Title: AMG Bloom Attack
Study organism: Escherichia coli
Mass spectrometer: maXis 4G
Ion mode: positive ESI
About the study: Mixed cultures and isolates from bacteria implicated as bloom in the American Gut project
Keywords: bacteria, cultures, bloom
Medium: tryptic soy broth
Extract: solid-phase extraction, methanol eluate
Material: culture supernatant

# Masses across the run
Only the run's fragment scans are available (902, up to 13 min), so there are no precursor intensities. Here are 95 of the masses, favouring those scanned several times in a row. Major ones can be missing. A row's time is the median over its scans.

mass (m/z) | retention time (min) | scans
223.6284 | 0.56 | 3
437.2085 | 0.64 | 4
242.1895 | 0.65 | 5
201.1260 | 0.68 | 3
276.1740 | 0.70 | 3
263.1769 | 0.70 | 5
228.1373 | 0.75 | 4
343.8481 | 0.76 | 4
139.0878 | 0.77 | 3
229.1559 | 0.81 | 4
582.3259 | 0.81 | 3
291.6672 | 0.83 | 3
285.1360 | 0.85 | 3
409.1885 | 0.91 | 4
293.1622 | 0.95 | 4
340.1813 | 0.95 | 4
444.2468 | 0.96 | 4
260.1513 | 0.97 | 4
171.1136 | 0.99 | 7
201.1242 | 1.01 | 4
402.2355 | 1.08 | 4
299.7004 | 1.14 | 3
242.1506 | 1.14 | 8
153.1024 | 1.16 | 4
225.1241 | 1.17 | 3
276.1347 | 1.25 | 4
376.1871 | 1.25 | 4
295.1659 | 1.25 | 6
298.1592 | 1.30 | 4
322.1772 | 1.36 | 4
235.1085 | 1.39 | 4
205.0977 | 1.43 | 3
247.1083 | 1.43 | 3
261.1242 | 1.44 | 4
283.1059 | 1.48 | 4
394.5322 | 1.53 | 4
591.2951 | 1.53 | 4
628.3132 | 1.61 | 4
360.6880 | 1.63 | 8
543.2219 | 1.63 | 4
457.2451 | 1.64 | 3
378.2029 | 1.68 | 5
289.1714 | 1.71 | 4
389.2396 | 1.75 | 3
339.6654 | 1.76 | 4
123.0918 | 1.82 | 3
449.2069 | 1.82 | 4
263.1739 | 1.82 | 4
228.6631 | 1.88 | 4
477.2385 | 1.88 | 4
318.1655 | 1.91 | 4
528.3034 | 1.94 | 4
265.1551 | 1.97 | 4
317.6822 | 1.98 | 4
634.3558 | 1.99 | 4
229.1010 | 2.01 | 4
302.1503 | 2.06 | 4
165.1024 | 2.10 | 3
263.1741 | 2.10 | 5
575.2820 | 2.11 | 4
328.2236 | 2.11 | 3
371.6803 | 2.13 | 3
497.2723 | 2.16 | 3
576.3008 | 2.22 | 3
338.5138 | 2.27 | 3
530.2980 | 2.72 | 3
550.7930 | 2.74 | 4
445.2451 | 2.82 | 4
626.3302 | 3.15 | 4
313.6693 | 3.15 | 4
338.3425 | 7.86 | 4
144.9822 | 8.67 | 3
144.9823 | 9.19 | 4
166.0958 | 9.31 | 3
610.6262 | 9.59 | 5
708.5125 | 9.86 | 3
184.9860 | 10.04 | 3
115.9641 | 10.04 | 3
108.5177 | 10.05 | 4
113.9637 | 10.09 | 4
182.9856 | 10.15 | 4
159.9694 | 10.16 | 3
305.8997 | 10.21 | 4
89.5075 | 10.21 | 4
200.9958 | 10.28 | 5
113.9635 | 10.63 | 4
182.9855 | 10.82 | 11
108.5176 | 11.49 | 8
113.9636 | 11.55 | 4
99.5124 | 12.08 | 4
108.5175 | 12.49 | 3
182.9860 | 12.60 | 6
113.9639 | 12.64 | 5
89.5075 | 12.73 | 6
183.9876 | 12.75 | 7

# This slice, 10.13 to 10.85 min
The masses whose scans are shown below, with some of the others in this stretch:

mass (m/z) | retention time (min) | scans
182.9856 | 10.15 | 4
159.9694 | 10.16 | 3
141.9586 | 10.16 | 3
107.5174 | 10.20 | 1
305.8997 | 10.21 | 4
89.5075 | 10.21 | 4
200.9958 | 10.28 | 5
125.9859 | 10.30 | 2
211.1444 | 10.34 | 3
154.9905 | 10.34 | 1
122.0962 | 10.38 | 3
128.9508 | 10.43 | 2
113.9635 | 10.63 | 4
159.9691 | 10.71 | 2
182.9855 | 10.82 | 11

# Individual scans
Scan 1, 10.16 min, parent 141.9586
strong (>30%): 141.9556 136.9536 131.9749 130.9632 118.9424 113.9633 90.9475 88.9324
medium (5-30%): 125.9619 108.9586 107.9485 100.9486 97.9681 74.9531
Reads as inorganic or metal-containing ion. This scan alone may not settle the call. Confidence 0.78.

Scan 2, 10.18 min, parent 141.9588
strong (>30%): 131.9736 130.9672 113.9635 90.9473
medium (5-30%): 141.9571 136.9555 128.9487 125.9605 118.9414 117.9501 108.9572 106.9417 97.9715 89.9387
Reads as inorganic or metal-containing ion. Confidence 0.80.

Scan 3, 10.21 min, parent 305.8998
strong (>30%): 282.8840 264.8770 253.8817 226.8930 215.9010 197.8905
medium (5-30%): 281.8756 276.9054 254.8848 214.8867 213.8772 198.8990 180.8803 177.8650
Reads as inorganic or metal-containing ion. This scan alone may not settle the call. Confidence 0.78.

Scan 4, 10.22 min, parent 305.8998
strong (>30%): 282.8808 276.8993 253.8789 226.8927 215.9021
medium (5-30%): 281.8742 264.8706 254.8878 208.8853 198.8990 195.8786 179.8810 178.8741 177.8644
Reads as inorganic or metal-containing ion. This scan alone may not settle the call. Confidence 0.78.

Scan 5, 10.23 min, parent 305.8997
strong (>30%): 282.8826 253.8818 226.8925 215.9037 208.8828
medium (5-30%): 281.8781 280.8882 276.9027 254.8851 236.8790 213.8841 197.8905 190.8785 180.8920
Reads as inorganic or metal-containing ion. Confidence 0.80.

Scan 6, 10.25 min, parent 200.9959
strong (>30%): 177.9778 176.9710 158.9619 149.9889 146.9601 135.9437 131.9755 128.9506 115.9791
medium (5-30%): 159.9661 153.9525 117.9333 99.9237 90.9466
Reads as inorganic or metal-containing ion. Confidence 0.80.

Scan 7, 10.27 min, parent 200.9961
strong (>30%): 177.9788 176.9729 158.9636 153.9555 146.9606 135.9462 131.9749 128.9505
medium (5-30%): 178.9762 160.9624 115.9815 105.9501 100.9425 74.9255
Reads as inorganic or metal-containing ion. Confidence 0.80.

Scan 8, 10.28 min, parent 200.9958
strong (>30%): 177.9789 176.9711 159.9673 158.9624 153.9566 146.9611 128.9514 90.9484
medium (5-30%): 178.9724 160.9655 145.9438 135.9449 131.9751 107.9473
Reads as inorganic or metal-containing ion. Confidence 0.80.

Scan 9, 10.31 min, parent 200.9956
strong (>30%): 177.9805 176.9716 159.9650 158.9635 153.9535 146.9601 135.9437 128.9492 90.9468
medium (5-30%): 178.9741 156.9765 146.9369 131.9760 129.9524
Reads as inorganic or metal-containing ion. Confidence 0.80.

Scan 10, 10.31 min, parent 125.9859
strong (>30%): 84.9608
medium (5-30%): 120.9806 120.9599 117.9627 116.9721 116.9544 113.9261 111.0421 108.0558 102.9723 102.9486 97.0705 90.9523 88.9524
Reads as inorganic or metal-containing ion. This scan alone may not settle the call. Confidence 0.78.

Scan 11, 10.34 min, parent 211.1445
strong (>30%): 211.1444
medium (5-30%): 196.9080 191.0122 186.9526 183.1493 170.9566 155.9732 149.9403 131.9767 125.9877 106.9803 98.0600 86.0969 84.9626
Tentative composition C11H19N2O2+.

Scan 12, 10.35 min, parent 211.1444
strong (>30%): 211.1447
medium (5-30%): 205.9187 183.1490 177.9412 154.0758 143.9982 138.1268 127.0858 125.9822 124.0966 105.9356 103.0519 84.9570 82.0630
Tentative composition C11H19N2O2+.

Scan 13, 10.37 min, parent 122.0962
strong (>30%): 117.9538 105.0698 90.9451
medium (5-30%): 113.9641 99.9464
Ion formula C8H12N+; adduct and structure open. Some main peaks are unassigned, so the spectrum may be mixed.

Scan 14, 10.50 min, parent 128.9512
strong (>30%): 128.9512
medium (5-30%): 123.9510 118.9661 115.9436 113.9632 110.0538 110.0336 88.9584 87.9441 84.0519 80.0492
Tentative composition C2H3Cl2O2+. This scan alone may not settle the call.

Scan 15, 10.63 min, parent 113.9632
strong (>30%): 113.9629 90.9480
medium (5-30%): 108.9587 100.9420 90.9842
Probably not a sample metabolite as such: iron adduct ion, FeC2H4NO+. This scan alone may not settle the call. Confidence 0.94.

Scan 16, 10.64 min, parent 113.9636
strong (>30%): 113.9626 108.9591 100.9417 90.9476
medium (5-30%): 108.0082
Probably not a sample metabolite as such: iron adduct ion, FeC2H4NO+. Confidence 0.96.

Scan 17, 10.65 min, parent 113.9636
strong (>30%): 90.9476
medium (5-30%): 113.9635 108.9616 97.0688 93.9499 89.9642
Probably not a sample metabolite as such: iron adduct ion, FeC2H4NO+. This scan alone may not settle the call. Confidence 0.94.

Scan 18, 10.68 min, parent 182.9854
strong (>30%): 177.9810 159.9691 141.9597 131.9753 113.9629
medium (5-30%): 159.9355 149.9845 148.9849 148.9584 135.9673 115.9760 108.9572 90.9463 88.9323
Reads as inorganic or metal-containing ion. This scan alone may not settle the call. Confidence 0.78.

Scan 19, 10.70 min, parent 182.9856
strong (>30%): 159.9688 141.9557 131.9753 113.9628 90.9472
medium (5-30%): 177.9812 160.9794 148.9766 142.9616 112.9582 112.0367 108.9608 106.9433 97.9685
Reads as inorganic or metal-containing ion. Confidence 0.80.

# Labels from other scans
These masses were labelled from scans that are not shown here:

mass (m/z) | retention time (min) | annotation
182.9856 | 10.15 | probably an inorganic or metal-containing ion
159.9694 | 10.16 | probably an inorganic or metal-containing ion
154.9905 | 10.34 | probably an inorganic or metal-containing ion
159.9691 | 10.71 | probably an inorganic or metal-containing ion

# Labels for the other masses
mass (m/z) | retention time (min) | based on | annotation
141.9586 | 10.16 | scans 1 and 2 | probably an inorganic or metal-containing ion
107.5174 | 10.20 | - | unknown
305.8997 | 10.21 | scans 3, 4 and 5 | probably an inorganic or metal-containing ion
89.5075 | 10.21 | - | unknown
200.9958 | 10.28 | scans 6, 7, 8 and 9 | probably an inorganic or metal-containing ion
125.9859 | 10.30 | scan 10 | probably an inorganic or metal-containing ion
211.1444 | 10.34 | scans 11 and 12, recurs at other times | tentatively C11H19N2O2+ (perhaps background, or a peak's tail)
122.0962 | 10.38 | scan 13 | probably C8H12N+ (the spectrum may be mixed)
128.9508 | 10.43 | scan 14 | tentatively C2H3Cl2O2+
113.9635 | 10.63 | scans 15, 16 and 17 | probably an iron adduct ion
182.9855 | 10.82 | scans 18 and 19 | probably an inorganic or metal-containing ion